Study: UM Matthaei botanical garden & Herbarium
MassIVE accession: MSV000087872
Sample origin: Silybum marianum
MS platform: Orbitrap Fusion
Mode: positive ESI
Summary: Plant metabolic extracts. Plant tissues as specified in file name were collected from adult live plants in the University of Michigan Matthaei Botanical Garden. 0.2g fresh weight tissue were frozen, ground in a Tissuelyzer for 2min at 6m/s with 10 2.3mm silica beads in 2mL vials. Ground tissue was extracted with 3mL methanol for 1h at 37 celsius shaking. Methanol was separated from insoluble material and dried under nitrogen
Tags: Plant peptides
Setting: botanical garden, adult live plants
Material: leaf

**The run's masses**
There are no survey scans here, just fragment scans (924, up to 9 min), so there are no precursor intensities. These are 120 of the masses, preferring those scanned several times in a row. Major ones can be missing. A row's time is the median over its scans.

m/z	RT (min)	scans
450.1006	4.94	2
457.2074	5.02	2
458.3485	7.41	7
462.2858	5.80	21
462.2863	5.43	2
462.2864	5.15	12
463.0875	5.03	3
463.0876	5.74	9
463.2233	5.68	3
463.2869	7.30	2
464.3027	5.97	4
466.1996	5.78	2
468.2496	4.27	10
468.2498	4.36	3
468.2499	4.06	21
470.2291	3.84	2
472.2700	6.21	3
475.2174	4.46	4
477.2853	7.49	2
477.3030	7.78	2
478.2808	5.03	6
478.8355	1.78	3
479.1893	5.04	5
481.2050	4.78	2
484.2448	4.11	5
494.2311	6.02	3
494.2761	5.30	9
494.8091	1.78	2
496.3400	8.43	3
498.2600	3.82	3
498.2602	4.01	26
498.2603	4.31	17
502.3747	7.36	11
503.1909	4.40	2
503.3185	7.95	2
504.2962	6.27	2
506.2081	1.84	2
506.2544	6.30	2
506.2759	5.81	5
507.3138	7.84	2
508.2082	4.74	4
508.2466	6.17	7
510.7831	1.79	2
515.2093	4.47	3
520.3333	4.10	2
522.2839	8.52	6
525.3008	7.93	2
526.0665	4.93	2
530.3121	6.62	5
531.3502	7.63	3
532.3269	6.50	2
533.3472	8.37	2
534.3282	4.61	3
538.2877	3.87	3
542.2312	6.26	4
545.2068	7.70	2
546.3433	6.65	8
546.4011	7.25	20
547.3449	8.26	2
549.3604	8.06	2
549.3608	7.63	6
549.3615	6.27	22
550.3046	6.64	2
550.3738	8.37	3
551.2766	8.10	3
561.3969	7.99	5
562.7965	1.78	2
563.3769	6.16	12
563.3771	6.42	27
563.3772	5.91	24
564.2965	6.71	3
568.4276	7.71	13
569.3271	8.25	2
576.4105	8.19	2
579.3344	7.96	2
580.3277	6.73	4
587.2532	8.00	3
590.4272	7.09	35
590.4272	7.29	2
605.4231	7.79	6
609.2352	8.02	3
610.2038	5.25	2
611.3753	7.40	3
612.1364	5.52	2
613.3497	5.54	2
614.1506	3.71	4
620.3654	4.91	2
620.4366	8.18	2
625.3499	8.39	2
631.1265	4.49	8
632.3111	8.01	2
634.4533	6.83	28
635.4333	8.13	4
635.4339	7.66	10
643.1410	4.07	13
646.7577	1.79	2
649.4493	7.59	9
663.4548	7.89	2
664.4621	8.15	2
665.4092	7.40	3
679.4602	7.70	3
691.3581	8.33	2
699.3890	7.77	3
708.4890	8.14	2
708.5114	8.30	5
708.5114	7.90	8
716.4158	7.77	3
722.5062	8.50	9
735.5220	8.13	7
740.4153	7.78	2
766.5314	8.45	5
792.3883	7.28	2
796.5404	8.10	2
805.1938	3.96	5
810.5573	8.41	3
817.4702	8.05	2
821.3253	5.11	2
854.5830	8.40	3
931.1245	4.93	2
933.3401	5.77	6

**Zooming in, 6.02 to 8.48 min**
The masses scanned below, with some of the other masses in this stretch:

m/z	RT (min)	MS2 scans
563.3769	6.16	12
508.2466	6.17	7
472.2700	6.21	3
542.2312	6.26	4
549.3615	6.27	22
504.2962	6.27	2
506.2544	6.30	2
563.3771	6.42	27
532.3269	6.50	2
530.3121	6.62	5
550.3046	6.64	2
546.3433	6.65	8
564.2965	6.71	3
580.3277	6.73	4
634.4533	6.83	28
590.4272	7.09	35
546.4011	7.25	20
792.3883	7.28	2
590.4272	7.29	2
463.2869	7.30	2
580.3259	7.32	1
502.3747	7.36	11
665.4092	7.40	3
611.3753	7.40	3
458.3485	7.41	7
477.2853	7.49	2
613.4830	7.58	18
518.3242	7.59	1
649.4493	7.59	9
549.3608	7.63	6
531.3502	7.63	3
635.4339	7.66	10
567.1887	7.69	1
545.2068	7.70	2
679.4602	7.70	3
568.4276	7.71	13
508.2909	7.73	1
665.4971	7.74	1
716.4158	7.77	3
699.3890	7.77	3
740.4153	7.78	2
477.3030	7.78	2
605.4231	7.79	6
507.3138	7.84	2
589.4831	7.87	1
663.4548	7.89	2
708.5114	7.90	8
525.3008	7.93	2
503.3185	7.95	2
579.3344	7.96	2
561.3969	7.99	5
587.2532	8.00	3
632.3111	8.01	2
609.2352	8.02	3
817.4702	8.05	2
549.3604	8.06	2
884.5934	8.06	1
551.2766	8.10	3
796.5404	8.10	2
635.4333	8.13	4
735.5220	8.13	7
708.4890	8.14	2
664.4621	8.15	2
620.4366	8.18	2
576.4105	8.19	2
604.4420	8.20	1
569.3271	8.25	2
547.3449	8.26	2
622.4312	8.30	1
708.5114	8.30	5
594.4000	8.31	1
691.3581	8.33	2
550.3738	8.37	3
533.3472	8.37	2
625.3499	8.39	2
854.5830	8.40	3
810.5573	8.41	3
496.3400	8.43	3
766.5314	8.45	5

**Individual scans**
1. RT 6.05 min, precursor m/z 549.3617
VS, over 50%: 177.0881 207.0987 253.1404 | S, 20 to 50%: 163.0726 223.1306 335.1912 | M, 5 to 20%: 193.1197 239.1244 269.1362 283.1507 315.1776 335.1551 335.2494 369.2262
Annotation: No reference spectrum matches. No confident formula.

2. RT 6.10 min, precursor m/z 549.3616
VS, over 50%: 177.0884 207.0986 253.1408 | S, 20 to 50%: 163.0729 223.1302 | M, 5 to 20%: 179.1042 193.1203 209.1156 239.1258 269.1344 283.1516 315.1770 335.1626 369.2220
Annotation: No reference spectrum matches. No confident formula.

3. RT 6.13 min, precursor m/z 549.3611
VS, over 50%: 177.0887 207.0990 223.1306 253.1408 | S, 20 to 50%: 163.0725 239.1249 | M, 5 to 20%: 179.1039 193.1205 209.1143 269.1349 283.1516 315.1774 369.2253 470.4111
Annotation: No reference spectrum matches. No confident formula.

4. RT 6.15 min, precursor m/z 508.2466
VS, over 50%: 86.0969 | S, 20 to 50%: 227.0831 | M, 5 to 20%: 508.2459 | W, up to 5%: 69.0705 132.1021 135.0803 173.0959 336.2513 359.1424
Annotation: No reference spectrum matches. Candidate ion formulas, none certain: C26H39NO7P+ 0.29. Small ions: 86.0969 C5H12N+.

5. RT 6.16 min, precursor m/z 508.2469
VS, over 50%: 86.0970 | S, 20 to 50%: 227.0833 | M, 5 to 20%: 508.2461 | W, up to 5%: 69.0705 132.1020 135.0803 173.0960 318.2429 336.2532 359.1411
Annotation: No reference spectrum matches. Candidate ion formulas, none certain: C26H39NO7P+ 0.15. Small ions: 86.0970 C5H12N+.

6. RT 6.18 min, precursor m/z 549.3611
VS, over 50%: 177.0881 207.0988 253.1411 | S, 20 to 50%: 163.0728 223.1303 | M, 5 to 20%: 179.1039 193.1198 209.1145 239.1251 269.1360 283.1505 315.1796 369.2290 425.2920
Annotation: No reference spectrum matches. Candidate ion formulas, none certain: C26H54NaO10+ 0.53. If right, neutral C26H54O10, [M+Na]+. Assuming C26H54NaO10+: fragments: 425.2920 C24H41O6+, 315.1796 C14H28NaO6+.

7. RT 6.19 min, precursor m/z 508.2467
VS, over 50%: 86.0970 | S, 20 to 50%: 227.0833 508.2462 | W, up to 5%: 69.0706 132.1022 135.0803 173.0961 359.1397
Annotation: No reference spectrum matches. Candidate ion formulas, none certain: C26H39NO7P+ 0.25. Small ions: 86.0970 C5H12N+.

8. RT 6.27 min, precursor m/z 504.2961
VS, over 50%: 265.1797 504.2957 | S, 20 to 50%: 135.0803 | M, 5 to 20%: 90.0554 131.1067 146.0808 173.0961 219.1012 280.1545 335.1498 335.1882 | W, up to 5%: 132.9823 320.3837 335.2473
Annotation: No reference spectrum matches. Candidate ion formulas, none certain: C28H42NO7+ 0.73. Assuming C28H42NO7+: assigned product ions: 335.1498 C18H23O6+, 280.1545 C15H22NO4+, 265.1797 C16H25O3+, 219.1012 C13H15O3+, 173.0961 C12H13O+, 135.0803 C9H11O+, 131.1067 C7H15O2+.

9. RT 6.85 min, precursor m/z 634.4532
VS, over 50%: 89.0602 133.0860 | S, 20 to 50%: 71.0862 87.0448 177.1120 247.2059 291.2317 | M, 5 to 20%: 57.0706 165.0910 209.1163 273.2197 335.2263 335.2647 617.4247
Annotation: C33H60O10, seen as [M+NH4]+. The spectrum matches Nonoxynol-9, CCCCCCCCCc1ccc(OCCOCCOCCOCCOCCOCCOCCOCCOCCO)cc1 (MSI level 2).
Annotated peaks: 57.0706 = C4H9+ | 71.0862 = C5H11+ | 87.0448 = C4H7O2+ | 89.0602 = C4H9O2+ | 133.0860 = C6H13O3+ | 165.0910 = C10H13O2+ | 177.1120 = C8H17O4+ | 209.1163 = C12H17O3+ | 247.2059 = C17H27O+ | 291.2317 = C19H31O2+ | 617.4247 = C33H61O10+ (loss of NH3)

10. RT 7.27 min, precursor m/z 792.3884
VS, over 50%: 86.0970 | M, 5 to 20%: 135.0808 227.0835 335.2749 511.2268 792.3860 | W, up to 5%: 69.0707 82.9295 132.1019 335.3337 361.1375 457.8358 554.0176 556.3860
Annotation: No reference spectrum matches. No confident formula. Small ions: 135.0808 C9H11O+, 86.0970 C5H12N+.

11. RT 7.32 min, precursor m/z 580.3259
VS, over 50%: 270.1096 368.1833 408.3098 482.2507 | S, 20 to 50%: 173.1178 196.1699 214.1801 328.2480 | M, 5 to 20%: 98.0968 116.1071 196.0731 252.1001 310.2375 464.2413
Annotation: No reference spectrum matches. Candidate ion formulas, none certain: C27H51NO10P+ 0.49. Small ions: 173.1178 C9H17O3+, 116.1071 C6H14NO+, 98.0968 C6H12N+.

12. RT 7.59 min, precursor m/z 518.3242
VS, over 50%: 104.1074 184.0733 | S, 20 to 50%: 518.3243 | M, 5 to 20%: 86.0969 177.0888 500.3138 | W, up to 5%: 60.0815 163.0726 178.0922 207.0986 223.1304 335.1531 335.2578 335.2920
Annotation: Lipid: LPC 18:3 (C26H48NO7P, [M+H]+).
Annotated peaks: 86.0969 = C5H12N+ | 104.1074 = C5H14NO+ | 184.0733 = C5H15NO4P+ | 335.2578 = C21H35O3+ (loss of C5H14NO4P) | 500.3138 = C26H47NO6P+ (loss of H2O) | 518.3243 = C26H49NO7P+ (precursor)

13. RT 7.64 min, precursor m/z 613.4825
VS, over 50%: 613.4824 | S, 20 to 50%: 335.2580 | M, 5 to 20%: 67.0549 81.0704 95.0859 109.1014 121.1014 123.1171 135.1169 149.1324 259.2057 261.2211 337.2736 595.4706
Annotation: Composition C39H65O5+; not identified further.
Annotated peaks: 67.0549 = C5H7+ | 81.0704 = C6H9+ | 95.0859 = C7H11+ | 109.1014 = C8H13+ | 121.1014 = C9H13+ | 123.1171 = C9H15+ | 135.1169 = C10H15+ | 149.1324 = C11H17+ | 259.2057 = C18H27O+ | 261.2211 = C18H29O+ | 335.2580 = C21H35O3+ | 337.2736 = C21H37O3+ | 595.4706 = C39H63O4+ (loss of H2O) | 613.4824 = C39H65O5+ (precursor)

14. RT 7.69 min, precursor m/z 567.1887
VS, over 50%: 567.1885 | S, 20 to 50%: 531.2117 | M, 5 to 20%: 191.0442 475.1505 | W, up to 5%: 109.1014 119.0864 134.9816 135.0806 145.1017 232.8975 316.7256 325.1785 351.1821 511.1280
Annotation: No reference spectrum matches. No confident formula. Losses from the precursor: HCl to 531.2117. Small ions: 135.0806 C9H11O+.

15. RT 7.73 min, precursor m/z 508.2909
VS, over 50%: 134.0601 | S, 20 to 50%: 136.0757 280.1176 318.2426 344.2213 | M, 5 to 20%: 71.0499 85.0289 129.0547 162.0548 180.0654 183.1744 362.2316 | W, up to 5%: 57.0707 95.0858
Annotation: Likely formula C27H41NO8 ([M+H]+, ion C27H42NO8+).
Chance of each structure for C27H41NO8 [M+H]+: CCCCCCCCCCCC(=O)NC(=Cc1ccc(OC2OC(C)C(O)C(O)C2O)cc1)C(=O)O (in silico): 19% | other: 81%
Annotated peaks: 57.0707 = C4H9+ | 71.0499 = C4H7O+ | 85.0289 = C4H5O2+ | 95.0858 = C7H11+ | 129.0547 = C6H9O3+ | 134.0601 = C8H8NO+ | 136.0757 = C8H10NO+ | 162.0548 = C9H8NO2+ | 180.0654 = C9H10NO3+ | 183.1744 = C12H23O+ | 280.1176 = C14H18NO5+ | 318.2426 = C20H32NO2+ (loss of C7H10O6) | 344.2213 = C21H30NO3+ (loss of C6H12O5) | 362.2316 = C21H32NO4+ (loss of C6H10O4)

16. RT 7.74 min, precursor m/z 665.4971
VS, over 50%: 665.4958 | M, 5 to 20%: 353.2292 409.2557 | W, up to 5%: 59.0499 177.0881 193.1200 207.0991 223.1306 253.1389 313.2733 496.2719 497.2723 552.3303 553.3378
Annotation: Ion formula probably C37H70NaO8+.
Annotated peaks: 59.0499 = C3H7O+ | 177.0881 = C9H14NaO2+ | 193.1200 = C10H18NaO2+ | 207.0991 = C10H16NaO3+ | 223.1306 = C11H20NaO3+ | 313.2733 = C19H37O3+ | 353.2292 = C18H34NaO5+ | 409.2557 = C21H38NaO6+ | 665.4958 = C37H70NaO8+ (precursor)

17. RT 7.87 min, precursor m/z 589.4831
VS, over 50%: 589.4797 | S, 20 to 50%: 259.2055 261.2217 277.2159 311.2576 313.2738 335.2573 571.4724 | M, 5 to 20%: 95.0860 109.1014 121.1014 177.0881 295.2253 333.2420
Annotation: Composition C37H65O5+; not identified further. Likely class: Glycerolipids.
Annotated peaks: 95.0860 = C7H11+ | 109.1014 = C8H13+ | 121.1014 = C9H13+ | 259.2055 = C18H27O+ | 261.2217 = C18H29O+ | 277.2159 = C18H29O2+ | 311.2576 = C19H35O3+ | 313.2738 = C19H37O3+ | 333.2420 = C21H33O3+ | 335.2573 = C21H35O3+ | 571.4724 = C37H63O4+ (loss of H2O) | 589.4797 = C37H65O5+ (precursor)

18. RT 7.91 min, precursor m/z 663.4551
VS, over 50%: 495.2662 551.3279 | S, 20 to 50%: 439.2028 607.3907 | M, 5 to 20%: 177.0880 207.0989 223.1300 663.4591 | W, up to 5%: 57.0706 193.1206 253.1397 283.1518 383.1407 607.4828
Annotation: C42H63O4P, seen as [M+H]+. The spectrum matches Tris(2,4-di-tert-butylphenyl)phosphate, CC(C)(C)c1ccc(OP(=O)(Oc2ccc(C(C)(C)C)cc2C(C)(C)C)Oc2ccc(C(C)(C)C)cc2C(C)(C)C)c(C(C)(C)C)c1 (MSI level 2).
Annotated peaks: 383.1407 = C22H24O4P+ | 439.2028 = C26H32O4P+ | 495.2662 = C30H40O4P+ (loss of C12H24) | 551.3279 = C34H48O4P+ (loss of C8H16) | 607.3907 = C38H56O4P+ (loss of C4H8) | 663.4591 = C42H64O4P+ (precursor)

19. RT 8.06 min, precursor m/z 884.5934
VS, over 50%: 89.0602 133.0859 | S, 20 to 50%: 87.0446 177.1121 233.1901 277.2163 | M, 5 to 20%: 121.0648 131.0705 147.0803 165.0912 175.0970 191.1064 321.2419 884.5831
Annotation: Tentatively CC(C)(C)CC(C)(C)c1ccc(OCCOCCOCCOCCOCCOCCOCCOCCOCCOCCOCCOCCOCCOCCOCCO)cc1 (C44H82O16, [M+NH4]+).
Chance of each structure for C44H82O16 [M+NH4]+: CC(C)(C)CC(C)(C)c1ccc(OCCOCCOCCOCCOCCOCCOCCOCCOCCOCCOCCOCCOCCOCCOCCO)cc1: 56% | other: 44%
Annotated peaks: 87.0446 = C4H7O2+ | 89.0602 = C4H9O2+ | 121.0648 = C8H9O+ | 131.0705 = C6H11O3+ | 133.0859 = C6H13O3+ | 147.0803 = C10H11O+ | 165.0912 = C10H13O2+ | 175.0970 = C8H15O4+ | 177.1121 = C8H17O4+ | 191.1064 = C12H15O2+ | 233.1901 = C16H25O+ | 277.2163 = C18H29O2+ | 321.2419 = C20H33O3+

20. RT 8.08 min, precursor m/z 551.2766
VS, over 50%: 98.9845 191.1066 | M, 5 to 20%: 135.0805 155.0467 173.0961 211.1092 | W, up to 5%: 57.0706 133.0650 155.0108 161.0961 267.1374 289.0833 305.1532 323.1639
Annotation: Likely formula C29H43O8P ([M+H]+, ion C29H44O8P+).
Chance of each structure for C29H43O8P [M+H]+: CCCCOP(=O)(OCCCC)OCC(O)COc1ccc(C(C)(C)c2ccc(OCC3CO3)cc2)cc1 (in silico): 20% | other: 80%
Annotated peaks: 98.9845 = H4O4P+ | 135.0805 = C9H11O+ | 155.0467 = C4H12O4P+ | 173.0961 = C12H13O+ | 191.1066 = C12H15O2+ | 211.1092 = C8H20O4P+

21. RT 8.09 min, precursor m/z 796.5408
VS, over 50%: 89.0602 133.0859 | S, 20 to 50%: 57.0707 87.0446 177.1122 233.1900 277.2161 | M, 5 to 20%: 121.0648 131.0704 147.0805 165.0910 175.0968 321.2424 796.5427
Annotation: Likely formula C40H74O14 ([M+NH4]+, ion C40H78NO14+).
Chance of each structure for C40H74O14 [M+NH4]+: Triton X-100.13, CC(C)(C)CC(C)(C)c1ccc(OCCOCCOCCOCCOCCOCCOCCOCCOCCOCCOCCOCCOCCO)cc1: 48% | CCCCCCCCc1ccc(OCCOCCOCCOCCOCCOCCOCCOCCOCCOCCOCCOCCOCCO)cc1: 15% | other: 37%
Annotated peaks: 57.0707 = C4H9+ | 87.0446 = C4H7O2+ | 89.0602 = C4H9O2+ | 121.0648 = C8H9O+ | 131.0704 = C6H11O3+ | 133.0859 = C6H13O3+ | 147.0805 = C10H11O+ | 165.0910 = C10H13O2+ | 175.0968 = C8H15O4+ | 177.1122 = C8H17O4+ | 233.1900 = C16H25O+ | 277.2161 = C18H29O2+ | 321.2424 = C20H33O3+ | 796.5427 = C40H78NO14+ (precursor)

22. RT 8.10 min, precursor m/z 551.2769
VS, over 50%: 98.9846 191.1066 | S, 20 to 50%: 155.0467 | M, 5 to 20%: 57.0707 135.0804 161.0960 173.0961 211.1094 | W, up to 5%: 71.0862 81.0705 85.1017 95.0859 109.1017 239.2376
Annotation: Composition C29H44O8P+; not identified further.
Annotated peaks: 57.0707 = C4H9+ | 71.0862 = C5H11+ | 95.0859 = C7H11+ | 98.9846 = H4O4P+ | 135.0804 = C9H11O+ | 155.0467 = C4H12O4P+ | 161.0960 = C11H13O+ | 173.0961 = C12H13O+ | 191.1066 = C12H15O2+ | 211.1094 = C8H20O4P+

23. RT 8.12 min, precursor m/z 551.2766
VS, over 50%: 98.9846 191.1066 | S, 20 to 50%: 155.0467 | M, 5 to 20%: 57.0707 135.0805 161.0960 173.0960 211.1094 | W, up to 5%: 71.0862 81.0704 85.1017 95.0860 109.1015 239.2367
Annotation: Composition C29H44O8P+; not identified further.
Annotated peaks: 57.0707 = C4H9+ | 71.0862 = C5H11+ | 95.0860 = C7H11+ | 98.9846 = H4O4P+ | 135.0805 = C9H11O+ | 155.0467 = C4H12O4P+ | 161.0960 = C11H13O+ | 173.0960 = C12H13O+ | 191.1066 = C12H15O2+ | 211.1094 = C8H20O4P+

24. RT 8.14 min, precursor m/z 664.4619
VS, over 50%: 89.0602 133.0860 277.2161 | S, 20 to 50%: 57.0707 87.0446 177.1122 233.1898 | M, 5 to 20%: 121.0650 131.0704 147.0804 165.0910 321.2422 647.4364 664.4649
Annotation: Level 3: related to the [M+NH4]+ ion of Nonoxynol-9, CCCCCCCCCc1ccc(OCCOCCOCCOCCOCCOCCOCCOCCOCCO)cc1, with +CH2O (+30.0106 Da). So [M+NH4]+ of C34H62O11. Treat the relationship as a lead only.
Annotated peaks: 57.0707 = C4H9+ | 87.0446 = C4H7O2+ | 89.0602 = C4H9O2+ | 121.0650 = C8H9O+ | 131.0704 = C6H11O3+ | 133.0860 = C6H13O3+ | 147.0804 = C10H11O+ | 165.0910 = C10H13O2+ | 177.1122 = C8H17O4+ | 277.2161 = C18H29O2+ | 321.2422 = C20H33O3+ | 647.4364 = C34H63O11+ (loss of NH3) | 664.4649 = C34H66NO11+ (precursor)

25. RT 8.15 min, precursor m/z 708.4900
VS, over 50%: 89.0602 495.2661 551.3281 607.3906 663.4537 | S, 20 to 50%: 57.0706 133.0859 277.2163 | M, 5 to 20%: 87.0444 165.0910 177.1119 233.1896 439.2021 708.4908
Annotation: Composition C36H70NO12+; not identified further.
Annotated peaks: 57.0706 = C4H9+ | 87.0444 = C4H7O2+ | 89.0602 = C4H9O2+ | 133.0859 = C6H13O3+ | 165.0910 = C10H13O2+ | 177.1119 = C8H17O4+ | 233.1896 = C16H25O+ | 277.2163 = C18H29O2+ | 708.4908 = C36H70NO12+ (precursor)

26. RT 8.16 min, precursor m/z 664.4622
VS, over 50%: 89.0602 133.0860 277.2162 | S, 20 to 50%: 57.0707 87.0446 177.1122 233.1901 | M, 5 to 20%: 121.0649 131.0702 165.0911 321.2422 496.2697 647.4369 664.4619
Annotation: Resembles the [M+NH4]+ spectrum of Nonoxynol-9 (CCCCCCCCCc1ccc(OCCOCCOCCOCCOCCOCCOCCOCCOCCO)cc1, m/z 634.4525); the precursor differs by +CH2O. Formula C34H62O11, [M+NH4]+. Treat the relationship as a lead only.
Annotated peaks: 57.0707 = C4H9+ | 87.0446 = C4H7O2+ | 89.0602 = C4H9O2+ | 121.0649 = C8H9O+ | 131.0702 = C6H11O3+ | 133.0860 = C6H13O3+ | 165.0911 = C10H13O2+ | 177.1122 = C8H17O4+ | 277.2162 = C18H29O2+ | 321.2422 = C20H33O3+ | 647.4369 = C34H63O11+ (loss of NH3) | 664.4619 = C34H66NO11+ (precursor)

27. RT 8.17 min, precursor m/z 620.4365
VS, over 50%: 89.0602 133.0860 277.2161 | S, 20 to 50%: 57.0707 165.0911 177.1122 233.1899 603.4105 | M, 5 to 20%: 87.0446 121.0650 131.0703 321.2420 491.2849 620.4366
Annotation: Level 3: related to the [M+NH4]+ ion of Nonoxynol-9, CCCCCCCCCc1ccc(OCCOCCOCCOCCOCCOCCOCCOCCOCCO)cc1, with -CH2 (-14.0157 Da). So [M+NH4]+ of C32H58O10. Suggests one CH2 fewer (demethylated form or lower homolog). The scaffold is a hypothesis.
Annotated peaks: 57.0707 = C4H9+ | 87.0446 = C4H7O2+ | 89.0602 = C4H9O2+ | 121.0650 = C8H9O+ | 131.0703 = C6H11O3+ | 133.0860 = C6H13O3+ | 165.0911 = C10H13O2+ | 177.1122 = C8H17O4+ | 233.1899 = C16H25O+ | 277.2161 = C18H29O2+ | 321.2420 = C20H33O3+ | 491.2849 = C24H43O10+ (loss of C8H19N) | 603.4105 = C32H59O10+ (loss of NH3) | 620.4366 = C32H62NO10+ (precursor)

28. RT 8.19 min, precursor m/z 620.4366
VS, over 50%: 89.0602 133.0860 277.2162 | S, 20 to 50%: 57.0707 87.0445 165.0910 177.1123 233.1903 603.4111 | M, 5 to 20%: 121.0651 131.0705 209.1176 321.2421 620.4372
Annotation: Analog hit: Nonoxynol-9 | CCCCCCCCCc1ccc(OCCOCCOCCOCCOCCOCCOCCOCCOCCO)cc1 | [M+NH4]+ | delta -14.0157 | -CH2. Likely C32H58O10, observed as [M+NH4]+. Probably one CH2 fewer (demethylated form or lower homolog); the site is not known. Treat the relationship as a lead only.
Annotated peaks: 57.0707 = C4H9+ | 87.0445 = C4H7O2+ | 89.0602 = C4H9O2+ | 121.0651 = C8H9O+ | 131.0705 = C6H11O3+ | 133.0860 = C6H13O3+ | 165.0910 = C10H13O2+ | 177.1123 = C8H17O4+ | 209.1176 = C12H17O3+ | 233.1903 = C16H25O+ | 277.2162 = C18H29O2+ | 321.2421 = C20H33O3+ | 603.4111 = C32H59O10+ (loss of NH3) | 620.4372 = C32H62NO10+ (precursor)

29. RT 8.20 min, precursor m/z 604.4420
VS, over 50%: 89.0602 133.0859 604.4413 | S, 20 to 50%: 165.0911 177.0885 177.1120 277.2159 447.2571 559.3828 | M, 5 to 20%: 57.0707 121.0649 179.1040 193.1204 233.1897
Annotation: Likely formula C32H58O9 ([M+NH4]+, ion C32H62NO9+).
Chance of each structure for C32H58O9 [M+NH4]+: CCOCCOCCOCCOCCOCCOCCOCCOCCOc1ccc(C(C)(C)CC(C)(C)C)cc1 (in silico): 18% | other: 82%
Annotated peaks: 57.0707 = C4H9+ | 121.0649 = C8H9O+ | 165.0911 = C10H13O2+ | 233.1897 = C16H25O+ | 277.2159 = C18H29O2+ | 447.2571 = C22H39O9+ (loss of C10H23N) | 559.3828 = C30H55O9+ (loss of C2H7N) | 604.4413 = C32H62NO9+ (precursor)

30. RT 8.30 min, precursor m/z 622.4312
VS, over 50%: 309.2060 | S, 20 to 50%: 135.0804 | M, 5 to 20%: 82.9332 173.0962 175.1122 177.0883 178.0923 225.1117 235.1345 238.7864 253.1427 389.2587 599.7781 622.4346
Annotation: Likely formula C35H56O8 ([M+NH4]+, ion C35H60NO8+).
Annotated peaks: 135.0804 = C9H11O+ | 173.0962 = C12H13O+ | 175.1122 = C12H15O+ | 225.1117 = C12H17O4+ | 253.1427 = C14H21O4+ | 309.2060 = C18H29O4+ | 622.4346 = C35H60NO8+ (precursor)

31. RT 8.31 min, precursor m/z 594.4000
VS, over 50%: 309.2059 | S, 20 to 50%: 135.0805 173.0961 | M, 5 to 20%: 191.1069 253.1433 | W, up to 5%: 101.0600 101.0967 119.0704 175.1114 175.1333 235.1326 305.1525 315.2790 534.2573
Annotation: Likely formula C33H52O8 ([M+NH4]+, ion C33H56NO8+).
Chance of each structure for C33H52O8 [M+NH4]+: CCCCOCCOCC(O)COc1ccc(C(C)(C)c2ccc(OCC(O)COCCOCCCC)cc2)cc1 (in silico): 21% | other: 79%
Annotated peaks: 101.0600 = C5H9O2+ | 135.0805 = C9H11O+ | 173.0961 = C12H13O+ | 175.1114 = C12H15O+ | 191.1069 = C12H15O2+ | 235.1326 = C14H19O3+ | 253.1433 = C14H21O4+ | 309.2059 = C18H29O4+

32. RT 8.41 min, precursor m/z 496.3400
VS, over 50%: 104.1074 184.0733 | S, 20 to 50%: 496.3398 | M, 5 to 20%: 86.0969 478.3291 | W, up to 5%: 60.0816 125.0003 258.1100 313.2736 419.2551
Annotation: Lipid: LPC 16:0 (C24H50NO7P, [M+H]+).
Annotated peaks: 86.0969 = C5H12N+ | 104.1074 = C5H14NO+ | 184.0733 = C5H15NO4P+ | 478.3291 = C24H49NO6P+ (loss of H2O) | 496.3398 = C24H51NO7P+ (precursor)

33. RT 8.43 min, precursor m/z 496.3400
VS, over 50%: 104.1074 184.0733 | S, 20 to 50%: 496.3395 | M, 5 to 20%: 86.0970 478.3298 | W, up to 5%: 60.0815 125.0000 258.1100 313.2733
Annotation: Lipid: LPC 16:0 (C24H50NO7P, [M+H]+).
Annotated peaks: 86.0970 = C5H12N+ | 104.1074 = C5H14NO+ | 184.0733 = C5H15NO4P+ | 478.3298 = C24H49NO6P+ (loss of H2O) | 496.3395 = C24H51NO7P+ (precursor)

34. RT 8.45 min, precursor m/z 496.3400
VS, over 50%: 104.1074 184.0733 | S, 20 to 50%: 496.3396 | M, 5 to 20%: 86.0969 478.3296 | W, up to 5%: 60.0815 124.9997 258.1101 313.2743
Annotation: Level 3: LPC 16:0 | C24H50NO7P | [M+H]+.
Annotated peaks: 86.0969 = C5H12N+ | 104.1074 = C5H14NO+ | 184.0733 = C5H15NO4P+ | 478.3296 = C24H49NO6P+ (loss of H2O) | 496.3396 = C24H51NO7P+ (precursor)

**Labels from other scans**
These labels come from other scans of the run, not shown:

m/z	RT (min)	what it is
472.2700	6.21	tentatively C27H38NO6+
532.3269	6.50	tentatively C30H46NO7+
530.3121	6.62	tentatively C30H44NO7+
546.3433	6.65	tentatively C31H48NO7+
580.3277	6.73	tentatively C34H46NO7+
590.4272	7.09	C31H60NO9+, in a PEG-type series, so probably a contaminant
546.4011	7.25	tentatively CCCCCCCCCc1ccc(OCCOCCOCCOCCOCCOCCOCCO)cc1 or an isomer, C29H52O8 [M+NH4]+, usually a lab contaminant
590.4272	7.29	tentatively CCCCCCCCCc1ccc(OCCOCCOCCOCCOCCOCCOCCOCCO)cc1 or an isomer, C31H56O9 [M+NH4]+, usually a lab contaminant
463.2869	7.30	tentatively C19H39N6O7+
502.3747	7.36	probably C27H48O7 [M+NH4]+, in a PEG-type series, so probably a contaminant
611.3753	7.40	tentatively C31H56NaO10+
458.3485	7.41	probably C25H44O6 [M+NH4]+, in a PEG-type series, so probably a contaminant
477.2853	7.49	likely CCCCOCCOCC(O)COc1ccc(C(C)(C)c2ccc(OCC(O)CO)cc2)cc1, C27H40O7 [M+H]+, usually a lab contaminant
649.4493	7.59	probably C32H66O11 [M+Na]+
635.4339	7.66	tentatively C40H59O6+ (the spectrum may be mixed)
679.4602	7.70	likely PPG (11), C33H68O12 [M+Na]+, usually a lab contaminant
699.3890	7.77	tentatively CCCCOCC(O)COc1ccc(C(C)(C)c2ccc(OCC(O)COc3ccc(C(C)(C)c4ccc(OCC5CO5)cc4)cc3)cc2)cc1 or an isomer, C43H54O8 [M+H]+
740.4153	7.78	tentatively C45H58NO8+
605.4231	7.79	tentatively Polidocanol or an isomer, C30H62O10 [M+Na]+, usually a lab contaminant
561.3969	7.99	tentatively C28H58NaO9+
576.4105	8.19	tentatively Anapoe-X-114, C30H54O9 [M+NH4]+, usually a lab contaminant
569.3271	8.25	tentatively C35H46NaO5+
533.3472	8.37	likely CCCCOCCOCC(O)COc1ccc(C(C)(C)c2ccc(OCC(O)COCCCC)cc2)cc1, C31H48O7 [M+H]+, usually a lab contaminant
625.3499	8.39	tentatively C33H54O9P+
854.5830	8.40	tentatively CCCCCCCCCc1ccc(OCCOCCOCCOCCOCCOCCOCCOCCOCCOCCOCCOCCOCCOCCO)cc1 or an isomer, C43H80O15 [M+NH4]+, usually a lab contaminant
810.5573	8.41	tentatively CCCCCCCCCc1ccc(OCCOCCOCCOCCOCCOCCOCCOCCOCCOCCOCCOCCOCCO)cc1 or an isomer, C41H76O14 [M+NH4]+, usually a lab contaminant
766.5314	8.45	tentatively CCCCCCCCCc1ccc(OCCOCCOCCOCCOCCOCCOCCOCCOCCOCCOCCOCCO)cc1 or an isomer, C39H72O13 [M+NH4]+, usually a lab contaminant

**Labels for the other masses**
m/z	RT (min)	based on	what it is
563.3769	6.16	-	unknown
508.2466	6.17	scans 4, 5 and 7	unknown
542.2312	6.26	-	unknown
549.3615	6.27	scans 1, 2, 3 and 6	unknown
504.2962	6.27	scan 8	unknown
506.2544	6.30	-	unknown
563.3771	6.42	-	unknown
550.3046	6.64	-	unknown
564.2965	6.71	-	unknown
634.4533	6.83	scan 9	putatively Nonoxynol-9, C33H60O10 [M+NH4]+, usually a lab contaminant
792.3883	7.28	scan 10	unknown
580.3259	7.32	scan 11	unknown
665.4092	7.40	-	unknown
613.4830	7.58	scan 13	C39H65O5+
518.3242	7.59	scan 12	LPC 18:3, C26H48NO7P [M+H]+
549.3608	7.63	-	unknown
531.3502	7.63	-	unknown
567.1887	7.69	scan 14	unknown
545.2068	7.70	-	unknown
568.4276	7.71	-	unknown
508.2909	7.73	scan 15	probably C27H41NO8 [M+H]+
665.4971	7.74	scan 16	tentatively C37H70NaO8+
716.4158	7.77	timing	probably [M+NH4]+ of the molecule that gives 699.3890 (C43H54O8)
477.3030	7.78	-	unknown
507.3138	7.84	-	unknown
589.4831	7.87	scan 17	C37H65O5+
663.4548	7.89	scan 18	putatively Tris(2,4-di-tert-butylphenyl)phosphate, C42H63O4P [M+H]+, usually a lab contaminant
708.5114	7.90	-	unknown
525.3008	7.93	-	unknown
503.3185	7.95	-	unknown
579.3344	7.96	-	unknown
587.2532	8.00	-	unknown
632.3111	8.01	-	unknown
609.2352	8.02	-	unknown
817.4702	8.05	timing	probably [M+K]+ of the molecule that gives 796.5404 (C40H74O14), in a PEG-type series, so probably a contaminant
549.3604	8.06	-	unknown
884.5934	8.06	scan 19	tentatively CC(C)(C)CC(C)(C)c1ccc(OCCOCCOCCOCCOCCOCCOCCOCCOCCOCCOCCOCCOCCOCCOCCO)cc1, C44H82O16 [M+NH4]+, usually a lab contaminant
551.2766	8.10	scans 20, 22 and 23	probably C29H43O8P [M+H]+
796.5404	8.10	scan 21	probably C40H74O14 [M+NH4]+, in a PEG-type series, so probably a contaminant
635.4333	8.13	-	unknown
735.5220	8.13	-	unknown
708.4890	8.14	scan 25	C36H70NO12+, in a PEG-type series, so probably a contaminant
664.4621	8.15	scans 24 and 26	probably C34H62O11 [M+NH4]+, in a PEG-type series, so probably a contaminant
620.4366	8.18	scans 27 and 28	probably C32H58O10 [M+NH4]+, in a PEG-type series, so probably a contaminant
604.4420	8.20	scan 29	probably C32H58O9 [M+NH4]+
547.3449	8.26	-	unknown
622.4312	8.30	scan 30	probably C35H56O8 [M+NH4]+
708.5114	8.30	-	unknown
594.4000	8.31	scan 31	probably C33H52O8 [M+NH4]+
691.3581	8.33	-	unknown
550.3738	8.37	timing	probably [M+NH4]+ of the molecule that gives 533.3472 (C31H48O7), usually a lab contaminant
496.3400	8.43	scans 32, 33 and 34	LPC 16:0, C24H50NO7P [M+H]+

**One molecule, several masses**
- At 7.77 min, 2 masses probably come from one molecule, tentatively CCCCOCC(O)COc1ccc(C(C)(C)c2ccc(OCC(O)COc3ccc(C(C)(C)c4ccc(OCC5CO5)cc4)cc3)cc2)cc1 or an isomer (C43H54O8): 699.3890 [M+H]+ and 716.4158 [M+NH4]+.
- At 8.10 min, 2 masses probably come from one molecule, C40H74O14, in a PEG-type series, so probably a contaminant: 796.5404 [M+NH4]+ and 817.4702 [M+K]+.
- At 8.37 min, 2 masses probably come from one molecule, likely CCCCOCCOCC(O)COc1ccc(C(C)(C)c2ccc(OCC(O)COCCCC)cc2)cc1 (C31H48O7), usually a lab contaminant: 533.3472 [M+H]+ and 550.3738 [M+NH4]+.